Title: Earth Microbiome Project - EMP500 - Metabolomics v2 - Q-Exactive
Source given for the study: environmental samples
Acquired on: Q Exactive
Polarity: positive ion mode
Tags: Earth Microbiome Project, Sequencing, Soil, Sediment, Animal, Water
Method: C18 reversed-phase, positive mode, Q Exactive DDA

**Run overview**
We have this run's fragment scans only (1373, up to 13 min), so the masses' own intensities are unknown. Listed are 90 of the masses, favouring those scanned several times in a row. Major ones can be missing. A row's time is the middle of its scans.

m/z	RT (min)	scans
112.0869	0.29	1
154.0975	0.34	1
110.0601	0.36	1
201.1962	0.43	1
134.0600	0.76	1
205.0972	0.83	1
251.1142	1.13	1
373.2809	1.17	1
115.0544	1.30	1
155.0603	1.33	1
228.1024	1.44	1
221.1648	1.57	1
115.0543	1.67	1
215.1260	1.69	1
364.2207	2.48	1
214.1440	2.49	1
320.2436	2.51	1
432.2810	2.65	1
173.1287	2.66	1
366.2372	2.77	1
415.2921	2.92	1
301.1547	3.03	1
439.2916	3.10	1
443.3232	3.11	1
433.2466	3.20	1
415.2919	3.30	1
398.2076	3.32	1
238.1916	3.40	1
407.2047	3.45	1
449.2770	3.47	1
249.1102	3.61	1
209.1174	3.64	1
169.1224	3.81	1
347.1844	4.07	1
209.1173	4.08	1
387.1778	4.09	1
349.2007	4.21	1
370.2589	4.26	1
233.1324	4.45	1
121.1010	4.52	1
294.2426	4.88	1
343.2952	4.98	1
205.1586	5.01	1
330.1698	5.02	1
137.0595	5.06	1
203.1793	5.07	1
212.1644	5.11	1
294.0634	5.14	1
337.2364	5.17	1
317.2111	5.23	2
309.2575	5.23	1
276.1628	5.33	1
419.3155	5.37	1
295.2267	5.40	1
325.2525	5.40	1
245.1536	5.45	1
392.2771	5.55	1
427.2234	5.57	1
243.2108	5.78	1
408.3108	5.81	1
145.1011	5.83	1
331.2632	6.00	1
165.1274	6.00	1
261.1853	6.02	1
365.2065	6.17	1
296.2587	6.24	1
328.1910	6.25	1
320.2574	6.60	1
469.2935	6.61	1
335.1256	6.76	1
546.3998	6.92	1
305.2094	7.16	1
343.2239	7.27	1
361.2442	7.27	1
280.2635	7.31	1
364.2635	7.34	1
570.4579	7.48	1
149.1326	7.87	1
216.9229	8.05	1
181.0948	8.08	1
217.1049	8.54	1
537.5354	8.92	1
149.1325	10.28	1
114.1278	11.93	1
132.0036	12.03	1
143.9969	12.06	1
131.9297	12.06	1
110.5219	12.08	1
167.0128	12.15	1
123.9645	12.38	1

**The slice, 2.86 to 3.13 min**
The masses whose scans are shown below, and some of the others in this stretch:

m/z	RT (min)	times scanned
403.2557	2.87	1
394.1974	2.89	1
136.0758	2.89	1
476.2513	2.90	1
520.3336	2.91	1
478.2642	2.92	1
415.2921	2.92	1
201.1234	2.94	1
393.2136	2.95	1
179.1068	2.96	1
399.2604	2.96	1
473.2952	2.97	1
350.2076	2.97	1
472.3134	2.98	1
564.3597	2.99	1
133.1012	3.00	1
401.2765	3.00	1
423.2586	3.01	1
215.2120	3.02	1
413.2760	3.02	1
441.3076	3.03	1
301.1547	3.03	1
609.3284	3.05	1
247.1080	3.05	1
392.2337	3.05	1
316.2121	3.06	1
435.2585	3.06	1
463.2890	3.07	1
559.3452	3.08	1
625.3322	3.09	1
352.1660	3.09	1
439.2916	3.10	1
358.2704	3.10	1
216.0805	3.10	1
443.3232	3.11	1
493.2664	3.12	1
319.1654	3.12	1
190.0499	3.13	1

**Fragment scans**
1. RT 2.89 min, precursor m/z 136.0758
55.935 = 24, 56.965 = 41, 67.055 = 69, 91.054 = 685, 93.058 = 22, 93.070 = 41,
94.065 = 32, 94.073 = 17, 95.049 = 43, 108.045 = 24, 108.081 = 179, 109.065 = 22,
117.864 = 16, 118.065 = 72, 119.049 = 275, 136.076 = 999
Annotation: Composition C8H10NO+; not identified further.
Assigned peaks:
- 136.076: precursor
- 119.049: C8H7O+ (NH3 lost)
- 118.065: C8H8N+ (H2O lost)
- 108.081: C7H10N+ (CO lost)
- 95.049: C6H7O+ (C2H3N lost)
- 94.065: C6H8N+ (C2H2O lost)
- 93.070: C7H9+ (HNCO lost)
- 91.054: C7H7+ (CH3NO lost)
- 67.055: C5H7+ (C3H3NO lost)

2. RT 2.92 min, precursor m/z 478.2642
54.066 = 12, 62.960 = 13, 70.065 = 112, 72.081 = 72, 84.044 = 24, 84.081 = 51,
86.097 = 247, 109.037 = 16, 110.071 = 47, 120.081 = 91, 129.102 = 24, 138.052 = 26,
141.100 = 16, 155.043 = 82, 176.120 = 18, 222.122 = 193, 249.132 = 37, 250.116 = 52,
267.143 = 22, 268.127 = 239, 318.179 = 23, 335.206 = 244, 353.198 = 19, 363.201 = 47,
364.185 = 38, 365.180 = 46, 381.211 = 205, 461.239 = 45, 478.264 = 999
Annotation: C21H37N5NaO6+; most likely C21H37N5O6 as [M+Na]+. No structure assigned.
Assigned peaks:
- 478.264: precursor
- 381.211: C16H30N4NaO5+ (C5H7NO lost)
- 365.180: C15H26N4NaO5+ (C6H11NO lost)
- 364.185: C16H27N3NaO5+ (C5H10N2O lost)
- 363.201: C16H28N4NaO4+ (C5H9NO2 lost)
- 353.198: C20H25N4O2+
- 335.206: C15H28N4NaO3+ (C6H9NO3 lost)
- 318.179: C15H25N3NaO3+ (C6H12N2O3 lost)
- 268.127: C10H19N3NaO4+
- 267.143: C10H20N4NaO3+
- 250.116: C10H17N3NaO3+
- 249.132: C10H18N4NaO2+
- 222.122: C9H17N3NaO2+
- 155.043: C4H8N2NaO3+
- 141.100: C5H14N2NaO+
- 129.102: C6H13N2O+
- 120.081: C8H10N+
- 110.071: C5H8N3+
- 109.037: C3H6N2NaO+
- 86.097: C5H12N+
- 84.081: C5H10N+
- 84.044: C4H6NO+
- 72.081: C4H10N+
- 70.065: C4H8N+

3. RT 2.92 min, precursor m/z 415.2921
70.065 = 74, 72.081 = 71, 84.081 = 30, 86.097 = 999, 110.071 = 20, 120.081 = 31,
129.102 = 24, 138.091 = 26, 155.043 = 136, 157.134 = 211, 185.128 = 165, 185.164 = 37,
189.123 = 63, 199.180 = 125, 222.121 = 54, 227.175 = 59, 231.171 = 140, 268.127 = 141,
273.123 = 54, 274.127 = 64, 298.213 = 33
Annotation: C20H39N4O5+; most likely C20H38N4O5 as [M+H]+. No structure assigned.
Assigned peaks:
- 231.171: C11H23N2O3+ (C9H16N2O2 lost)
- 227.175: C12H23N2O2+ (C8H16N2O3 lost)
- 199.180: C11H23N2O+
- 189.123: C8H17N2O3+
- 185.128: C9H17N2O2+
- 157.134: C8H17N2O+
- 86.097: C5H12N+
- 72.081: C4H10N+
- 70.065: C4H8N+

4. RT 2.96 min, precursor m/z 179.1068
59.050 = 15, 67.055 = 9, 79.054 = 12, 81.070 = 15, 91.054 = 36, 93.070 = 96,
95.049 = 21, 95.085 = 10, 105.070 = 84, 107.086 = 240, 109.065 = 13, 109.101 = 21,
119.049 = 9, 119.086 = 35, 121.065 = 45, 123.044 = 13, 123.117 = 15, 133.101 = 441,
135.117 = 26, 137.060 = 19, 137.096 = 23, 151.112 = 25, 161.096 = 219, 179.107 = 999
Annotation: Composition C11H15O2+; not identified further.
Assigned peaks:
- 179.107: precursor
- 161.096: C11H13O+ (H2O lost)
- 151.112: C10H15O+ (CO lost)
- 137.096: C9H13O+ (C2H2O lost)
- 137.060: C8H9O2+ (C3H6 lost)
- 135.117: C10H15+ (CO2 lost)
- 133.101: C10H13+ (CH2O2 lost)
- 121.065: C8H9O+ (C3H6O lost)
- 119.086: C9H11+ (C2H4O2 lost)
- 109.101: C8H13+ (C3H2O2 lost)
- 107.086: C8H11+ (C3H4O2 lost)
- 105.070: C8H9+ (C3H6O2 lost)
- 95.049: C6H7O+ (C5H8O lost)
- 93.070: C7H9+ (C4H6O2 lost)
- 91.054: C7H7+ (C4H8O2 lost)

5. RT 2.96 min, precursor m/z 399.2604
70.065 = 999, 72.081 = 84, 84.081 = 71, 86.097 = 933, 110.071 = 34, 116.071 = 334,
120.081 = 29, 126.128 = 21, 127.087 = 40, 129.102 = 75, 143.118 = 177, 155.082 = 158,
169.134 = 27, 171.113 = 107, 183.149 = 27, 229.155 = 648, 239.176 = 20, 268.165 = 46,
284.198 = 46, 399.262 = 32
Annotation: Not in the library, but it fragments like diprotin A (CCC(C)C(N)C(=O)N1CCCC1C(=O)NC(C(=O)O)C(C)CC) offset by +57.0215 = +C2H3NO. Formula C19H34N4O5, [M+H]+. The link is tentative.
Assigned peaks:
- 399.262: precursor
- 268.165: C13H22N3O3+ (C6H13NO2 lost)
- 229.155: C11H21N2O3+ (C8H14N2O2 lost)
- 183.149: C10H19N2O+
- 155.082: C7H11N2O2+
- 143.118: C7H15N2O+
- 129.102: C6H13N2O+
- 127.087: C6H11N2O+
- 116.071: C5H10NO2+
- 86.097: C5H12N+
- 84.081: C5H10N+
- 72.081: C4H10N+
- 70.065: C4H8N+

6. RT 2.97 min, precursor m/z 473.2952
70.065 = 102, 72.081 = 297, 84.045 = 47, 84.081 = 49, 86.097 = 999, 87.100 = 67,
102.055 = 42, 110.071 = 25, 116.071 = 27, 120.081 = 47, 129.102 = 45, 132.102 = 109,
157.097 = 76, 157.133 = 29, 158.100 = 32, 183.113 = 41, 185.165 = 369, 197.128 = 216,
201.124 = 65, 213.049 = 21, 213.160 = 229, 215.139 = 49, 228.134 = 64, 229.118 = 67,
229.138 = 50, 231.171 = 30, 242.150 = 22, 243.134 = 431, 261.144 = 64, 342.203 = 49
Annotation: C22H41N4O7+; most likely C22H40N4O7 as [M+H]+. No structure assigned.
Assigned peaks:
- 342.203: C16H28N3O5+ (C6H13NO2 lost)
- 261.144: C11H21N2O5+
- 243.134: C11H19N2O4+
- 229.118: C10H17N2O4+
- 228.134: C10H18N3O3+
- 215.139: C10H19N2O3+
- 213.160: C11H21N2O2+
- 201.124: C9H17N2O3+
- 197.128: C10H17N2O2+
- 185.165: C10H21N2O+
- 183.113: C9H15N2O2+
- 157.097: C7H13N2O2+
- 132.102: C6H14NO2+
- 129.102: C6H13N2O+
- 120.081: C8H10N+
- 102.055: C4H8NO2+
- 86.097: C5H12N+
- 84.081: C5H10N+
- 84.045: C4H6NO+
- 72.081: C4H10N+
- 70.065: C4H8N+

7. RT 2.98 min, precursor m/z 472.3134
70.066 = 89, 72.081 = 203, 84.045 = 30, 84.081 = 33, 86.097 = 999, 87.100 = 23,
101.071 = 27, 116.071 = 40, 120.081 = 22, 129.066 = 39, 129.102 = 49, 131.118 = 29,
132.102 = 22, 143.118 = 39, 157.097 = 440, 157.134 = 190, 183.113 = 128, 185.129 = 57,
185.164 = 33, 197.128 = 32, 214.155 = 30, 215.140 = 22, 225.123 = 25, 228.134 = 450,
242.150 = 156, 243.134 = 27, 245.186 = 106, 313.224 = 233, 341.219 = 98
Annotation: C22H42N5O6+; most likely C22H41N5O6 as [M+H]+. No structure assigned.
Assigned peaks:
- 341.219: C16H29N4O4+ (C6H13NO2 lost)
- 313.224: C15H29N4O3+ (C7H13NO3 lost)
- 245.186: C12H25N2O3+
- 242.150: C11H20N3O3+
- 228.134: C10H18N3O3+
- 185.129: C9H17N2O2+
- 183.113: C9H15N2O2+
- 157.134: C8H17N2O+
- 157.097: C7H13N2O2+
- 129.102: C6H13N2O+
- 86.097: C5H12N+
- 72.081: C4H10N+
- 70.066: C4H8N+

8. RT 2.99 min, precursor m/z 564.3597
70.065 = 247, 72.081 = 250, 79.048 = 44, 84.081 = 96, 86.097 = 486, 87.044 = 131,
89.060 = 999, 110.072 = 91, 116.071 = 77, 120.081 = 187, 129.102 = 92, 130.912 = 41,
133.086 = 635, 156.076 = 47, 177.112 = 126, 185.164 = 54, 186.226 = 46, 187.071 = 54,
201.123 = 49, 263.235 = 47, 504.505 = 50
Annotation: Composition C24H54NO13+; not identified further.
Assigned peaks:
- 177.112: C8H17O4+
- 133.086: C6H13O3+
- 89.060: C4H9O2+
- 87.044: C4H7O2+

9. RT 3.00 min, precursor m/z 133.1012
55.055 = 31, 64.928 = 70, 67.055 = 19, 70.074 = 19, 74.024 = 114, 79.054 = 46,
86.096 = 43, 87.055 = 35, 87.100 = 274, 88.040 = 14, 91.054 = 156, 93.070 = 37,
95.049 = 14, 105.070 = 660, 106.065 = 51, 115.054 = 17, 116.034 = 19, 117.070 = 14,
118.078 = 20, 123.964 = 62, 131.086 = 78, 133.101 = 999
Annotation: Composition C10H13+; not identified further.
Assigned peaks:
- 133.101: precursor
- 105.070: C8H9+ (C2H4 lost)
- 93.070: C7H9+ (C3H4 lost)
- 91.054: C7H7+ (C3H6 lost)
- 79.054: C6H7+ (C4H6 lost)
- 55.055: C4H7+ (C6H6 lost)

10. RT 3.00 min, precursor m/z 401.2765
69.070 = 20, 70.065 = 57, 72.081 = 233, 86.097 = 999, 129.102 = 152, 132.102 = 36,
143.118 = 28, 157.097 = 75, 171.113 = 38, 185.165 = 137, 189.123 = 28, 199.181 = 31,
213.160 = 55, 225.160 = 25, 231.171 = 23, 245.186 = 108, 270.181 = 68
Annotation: C19H37N4O5+; most likely C19H36N4O5 as [M+H]+. No structure assigned. Class: Polypeptides.
Assigned peaks:
- 270.181: C13H24N3O3+ (C6H13NO2 lost)
- 245.186: C12H25N2O3+ (C7H12N2O2 lost)
- 213.160: C11H21N2O2+ (C8H16N2O3 lost)
- 185.165: C10H21N2O+
- 157.097: C7H13N2O2+
- 129.102: C6H13N2O+
- 86.097: C5H12N+
- 72.081: C4H10N+
- 70.065: C4H8N+

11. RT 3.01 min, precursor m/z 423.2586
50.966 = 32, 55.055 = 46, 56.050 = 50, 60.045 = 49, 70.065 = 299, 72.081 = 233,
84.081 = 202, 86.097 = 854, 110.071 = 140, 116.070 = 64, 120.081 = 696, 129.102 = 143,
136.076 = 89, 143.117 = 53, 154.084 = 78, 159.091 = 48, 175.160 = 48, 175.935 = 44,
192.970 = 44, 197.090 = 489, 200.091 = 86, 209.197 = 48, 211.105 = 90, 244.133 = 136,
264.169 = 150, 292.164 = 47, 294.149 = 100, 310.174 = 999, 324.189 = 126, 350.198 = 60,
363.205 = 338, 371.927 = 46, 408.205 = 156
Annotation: Appears at about the same time as scan 10, and the two masses fit one molecule, C19H36N4O5, as [M+H]+ there and [M+Na]+ here. From this scan alone: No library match. No formula scored well. Low-mass fragments fit 136.076 C8H10NO+, 129.102 C6H13N2O+, 120.081 C8H10N+, 116.070 C5H10NO2+, 110.071 C5H8N3+, 86.097 C5H12N+, 84.081 C5H10N+, 72.081 C4H10N+, 70.065 C4H8N+, 56.050 C3H6N+.

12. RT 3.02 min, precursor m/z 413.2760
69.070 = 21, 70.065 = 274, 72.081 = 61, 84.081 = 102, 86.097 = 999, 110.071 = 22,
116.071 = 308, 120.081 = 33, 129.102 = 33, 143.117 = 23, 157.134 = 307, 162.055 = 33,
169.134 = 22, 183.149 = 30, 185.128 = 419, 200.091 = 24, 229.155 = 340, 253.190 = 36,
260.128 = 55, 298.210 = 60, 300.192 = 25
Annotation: C20H37N4O5+; most likely C20H36N4O5 as [M+H]+. No structure assigned. Class: Polypeptides.
Assigned peaks:
- 229.155: C11H21N2O3+ (C9H16N2O2 lost)
- 185.128: C9H17N2O2+
- 157.134: C8H17N2O+
- 116.071: C5H10NO2+
- 86.097: C5H12N+
- 84.081: C5H10N+
- 72.081: C4H10N+
- 70.065: C4H8N+

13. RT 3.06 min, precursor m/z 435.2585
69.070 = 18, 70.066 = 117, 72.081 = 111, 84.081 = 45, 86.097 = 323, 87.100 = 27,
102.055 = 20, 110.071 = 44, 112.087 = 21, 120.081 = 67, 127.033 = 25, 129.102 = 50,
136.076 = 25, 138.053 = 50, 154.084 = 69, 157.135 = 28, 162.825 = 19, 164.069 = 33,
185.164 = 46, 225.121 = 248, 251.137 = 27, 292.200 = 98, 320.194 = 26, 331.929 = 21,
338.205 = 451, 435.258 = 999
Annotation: Elutes with scan 12, and the two masses fit one molecule, C20H36N4O5, as [M+H]+ there and [M+Na]+ here. That would make the ion C20H36N4NaO5+.
Structure candidates for C20H36N4O5 [M+Na]+, most likely first:
- CCC(C)C(N)C(=O)NC(CC(C)C)C(=O)NC(C)C(=O)N1CCCC1C(=O)O: 14%
- CCC(C)C(N)C(=O)NC(C)C(=O)NC(C(=O)N1CCCC1C(=O)O)C(C)CC (in silico): 4%
- none of these: 82%
Assigned peaks:
- 435.258: precursor
- 338.205: C15H29N3NaO4+ (C5H7NO lost)
- 320.194: C15H27N3NaO3+ (C5H9NO2 lost)
- 292.200: C14H27N3NaO2+ (C6H9NO3 lost)
- 251.137: C11H20N2NaO3+ (C9H16N2O2 lost)
- 225.121: C9H18N2NaO3+
- 164.069: C7H11NNaO2+
- 154.084: C6H13NNaO2+
- 138.053: C5H9NNaO2+
- 136.076: C8H10NO+
- 129.102: C6H13N2O+
- 120.081: C8H10N+
- 112.087: C5H10N3+
- 110.071: C5H8N3+
- 102.055: C4H8NO2+
- 86.097: C5H12N+
- 84.081: C5H10N+
- 72.081: C4H10N+
- 70.066: C4H8N+
- 69.070: C5H9+

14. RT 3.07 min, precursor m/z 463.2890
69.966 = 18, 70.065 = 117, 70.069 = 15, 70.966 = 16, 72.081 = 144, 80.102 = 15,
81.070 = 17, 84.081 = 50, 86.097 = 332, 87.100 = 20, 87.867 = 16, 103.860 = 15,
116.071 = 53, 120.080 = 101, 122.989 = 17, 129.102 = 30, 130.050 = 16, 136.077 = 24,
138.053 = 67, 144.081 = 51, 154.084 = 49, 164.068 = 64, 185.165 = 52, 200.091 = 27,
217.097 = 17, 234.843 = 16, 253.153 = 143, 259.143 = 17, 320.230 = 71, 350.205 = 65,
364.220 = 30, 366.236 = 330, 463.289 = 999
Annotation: C22H40N4NaO5+; most likely C22H40N4O5 as [M+Na]+. No structure assigned.
Assigned peaks:
- 463.289: precursor
- 366.236: C17H33N3NaO4+ (C5H7NO lost)
- 364.220: C17H31N3NaO4+ (C5H9NO lost)
- 350.205: C16H29N3NaO4+ (C6H11NO lost)
- 320.230: C16H31N3NaO2+ (C6H9NO3 lost)
- 253.153: C11H22N2NaO3+
- 217.097: C12H13N2O2+
- 200.091: C9H14NO4+
- 185.165: C10H21N2O+
- 164.068: C7H11NNaO2+
- 154.084: C6H13NNaO2+
- 144.081: C10H10N+
- 138.053: C5H9NNaO2+
- 136.077: C8H10NO+
- 130.050: C5H8NO3+
- 129.102: C6H13N2O+
- 120.080: C8H10N+
- 116.071: C5H10NO2+
- 86.097: C5H12N+
- 84.081: C5H10N+
- 81.070: C6H9+
- 72.081: C4H10N+
- 70.065: C4H8N+

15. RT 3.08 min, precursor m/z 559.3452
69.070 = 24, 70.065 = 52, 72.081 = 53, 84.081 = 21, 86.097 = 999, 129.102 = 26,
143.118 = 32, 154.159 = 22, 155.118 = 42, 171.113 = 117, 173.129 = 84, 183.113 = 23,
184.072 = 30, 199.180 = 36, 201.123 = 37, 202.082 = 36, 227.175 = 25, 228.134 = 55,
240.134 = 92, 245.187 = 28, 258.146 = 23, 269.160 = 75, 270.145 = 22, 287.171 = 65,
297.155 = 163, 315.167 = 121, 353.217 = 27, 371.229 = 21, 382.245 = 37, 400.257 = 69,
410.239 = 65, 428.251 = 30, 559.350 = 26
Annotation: C25H47N6O8+; most likely C25H46N6O8 as [M+H]+. No structure assigned.
Assigned peaks:
- 559.350: precursor
- 410.239: C19H32N5O5+ (C6H15NO3 lost)
- 315.167: C13H23N4O5+
- 287.171: C12H23N4O4+
- 240.134: C11H18N3O3+
- 228.134: C10H18N3O3+
- 173.129: C8H17N2O2+
- 171.113: C8H15N2O2+
- 155.118: C8H15N2O+
- 86.097: C5H12N+
- 72.081: C4H10N+
- 70.065: C4H8N+

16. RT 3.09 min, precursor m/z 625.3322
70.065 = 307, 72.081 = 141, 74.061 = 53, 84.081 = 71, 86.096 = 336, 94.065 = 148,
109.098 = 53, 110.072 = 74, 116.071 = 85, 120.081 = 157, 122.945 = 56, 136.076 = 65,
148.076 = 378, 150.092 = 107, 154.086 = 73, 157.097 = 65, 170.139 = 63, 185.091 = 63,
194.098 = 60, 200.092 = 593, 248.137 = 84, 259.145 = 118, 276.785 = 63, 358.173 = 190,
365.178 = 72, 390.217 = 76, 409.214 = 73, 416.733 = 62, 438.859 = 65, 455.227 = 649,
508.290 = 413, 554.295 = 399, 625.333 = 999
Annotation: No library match. No formula scored well. Low-mass fragments fit 157.097 C7H13N2O2+, 150.092 C9H12NO+, 136.076 C8H10NO+, 120.081 C8H10N+, 116.071 C5H10NO2+, 110.072 C5H8N3+, 94.065 C6H8N+, 86.096 C5H12N+, 84.081 C5H10N+, 72.081 C4H10N+, 70.065 C4H8N+.

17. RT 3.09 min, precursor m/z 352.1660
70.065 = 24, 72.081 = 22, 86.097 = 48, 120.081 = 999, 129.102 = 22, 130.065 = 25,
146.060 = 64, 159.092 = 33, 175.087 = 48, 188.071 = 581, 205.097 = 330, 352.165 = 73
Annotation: [M+H]+, C20H21N3O3, NC(Cc1ccccc1)C(=O)NC(Cc1c[nH]c2ccccc12)C(=O)O, H-phe-trp-oh [level 2].
Assigned peaks:
- 352.165: precursor
- 205.097: C11H13N2O2+ (*NC(Cc1c[nH]c2ccccc12)C(=O)O)
- 188.071: C11H10NO2+ (*C(Cc1c[nH]c2ccccc12)C(=O)O)
- 175.087: C10H11N2O+ (C10H11NO2 lost)
- 159.092: C10H11N2+ tryptophan immonium
- 146.060: C9H8NO+
- 130.065: C9H8N+ indolylmethyl (quinolinium)
- 120.081: C8H10N+ phenylalanine immonium

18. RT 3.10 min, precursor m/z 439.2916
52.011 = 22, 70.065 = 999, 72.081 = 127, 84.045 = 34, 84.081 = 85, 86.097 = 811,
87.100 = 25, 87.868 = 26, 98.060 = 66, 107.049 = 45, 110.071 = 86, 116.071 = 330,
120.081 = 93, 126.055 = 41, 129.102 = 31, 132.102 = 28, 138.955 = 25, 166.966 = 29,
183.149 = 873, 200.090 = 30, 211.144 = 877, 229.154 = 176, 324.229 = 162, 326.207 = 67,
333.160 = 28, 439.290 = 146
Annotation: C22H39N4O5+; most likely C22H38N4O5 as [M+H]+. No structure assigned.
Structure candidates for C22H38N4O5 [M+H]+, most likely first:
- CC(C)CC(N)C(=O)N1CCCC1C(=O)N1CCCC1C(=O)NC(CC(C)C)C(=O)O: 4%
- CCC(C)C(NC(=O)C1CCCN1C(=O)C1CCCN1C(=O)C(N)CC(C)C)C(=O)O (in silico): 4%
- CCC(C)C(N)C(=O)N1CCCC1C(=O)N1CCCC1C(=O)NC(C(=O)O)C(C)CC (in silico): 3%
- CCC(C)C(N)C(=O)N1CCCC1C(=O)N1CCCC1C(=O)NC(CC(C)C)C(=O)O (in silico): 3%
- none of these: 86%
Assigned peaks:
- 439.290: precursor
- 326.207: C16H28N3O4+ (C6H11NO lost)
- 324.229: C17H30N3O3+ (C5H9NO2 lost)
- 229.154: C11H21N2O3+
- 211.144: C11H19N2O2+
- 183.149: C10H19N2O+
- 126.055: C6H8NO2+
- 120.081: C8H10N+
- 116.071: C5H10NO2+
- 110.071: C5H8N3+
- 107.049: C7H7O+
- 98.060: C5H8NO+
- 86.097: C5H12N+
- 84.081: C5H10N+
- 72.081: C4H10N+
- 70.065: C4H8N+

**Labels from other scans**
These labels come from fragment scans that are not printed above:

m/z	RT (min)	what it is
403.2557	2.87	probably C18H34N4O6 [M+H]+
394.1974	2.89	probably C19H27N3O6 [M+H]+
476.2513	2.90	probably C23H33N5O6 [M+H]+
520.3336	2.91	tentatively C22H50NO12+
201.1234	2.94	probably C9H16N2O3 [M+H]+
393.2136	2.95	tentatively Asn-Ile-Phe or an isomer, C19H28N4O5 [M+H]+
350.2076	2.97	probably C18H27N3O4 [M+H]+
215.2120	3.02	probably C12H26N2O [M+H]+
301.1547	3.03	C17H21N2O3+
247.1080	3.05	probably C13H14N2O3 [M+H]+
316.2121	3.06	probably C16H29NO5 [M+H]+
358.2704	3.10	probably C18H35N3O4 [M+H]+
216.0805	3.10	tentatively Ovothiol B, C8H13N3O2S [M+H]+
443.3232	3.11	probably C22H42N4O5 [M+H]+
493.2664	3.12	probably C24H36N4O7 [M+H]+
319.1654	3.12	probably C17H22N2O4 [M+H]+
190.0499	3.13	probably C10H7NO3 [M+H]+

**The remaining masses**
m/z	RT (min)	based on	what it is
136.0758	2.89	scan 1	C8H10NO+
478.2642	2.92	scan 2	probably C21H37N5O6 [M+Na]+
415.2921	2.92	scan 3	probably C20H38N4O5 [M+H]+
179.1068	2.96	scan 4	C11H15O2+
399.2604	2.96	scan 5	probably C19H34N4O5 [M+H]+
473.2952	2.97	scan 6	probably C22H40N4O7 [M+H]+
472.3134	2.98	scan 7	probably C22H41N5O6 [M+H]+
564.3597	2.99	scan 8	C24H54NO13+
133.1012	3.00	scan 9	C10H13+
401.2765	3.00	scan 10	probably C19H36N4O5 [M+H]+
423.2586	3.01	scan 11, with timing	probably [M+Na]+ of the molecule that gives 401.2765 (C19H36N4O5)
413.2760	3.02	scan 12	probably C20H36N4O5 [M+H]+
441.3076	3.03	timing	probably [M+H]+ of the molecule that gives 463.2890 (C22H40N4O5)
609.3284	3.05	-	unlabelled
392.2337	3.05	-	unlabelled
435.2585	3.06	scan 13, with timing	probably [M+Na]+ of the molecule that gives 413.2760 (C20H36N4O5)
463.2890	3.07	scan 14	probably C22H40N4O5 [M+Na]+
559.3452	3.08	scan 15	probably C25H46N6O8 [M+H]+
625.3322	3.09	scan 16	unlabelled
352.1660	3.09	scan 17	putatively H-phe-trp-oh, C20H21N3O3 [M+H]+
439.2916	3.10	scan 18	probably C22H38N4O5 [M+H]+

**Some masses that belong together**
- At 3.00 min, 2 masses probably come from one molecule, C19H36N4O5: 401.2765 [M+H]+ and 423.2586 [M+Na]+.
- At 3.02 min, 2 masses probably come from one molecule, C20H36N4O5: 413.2760 [M+H]+ and 435.2585 [M+Na]+.
- At 3.07 min, 2 masses probably come from one molecule, C22H40N4O5: 463.2890 [M+Na]+ and 441.3076 [M+H]+.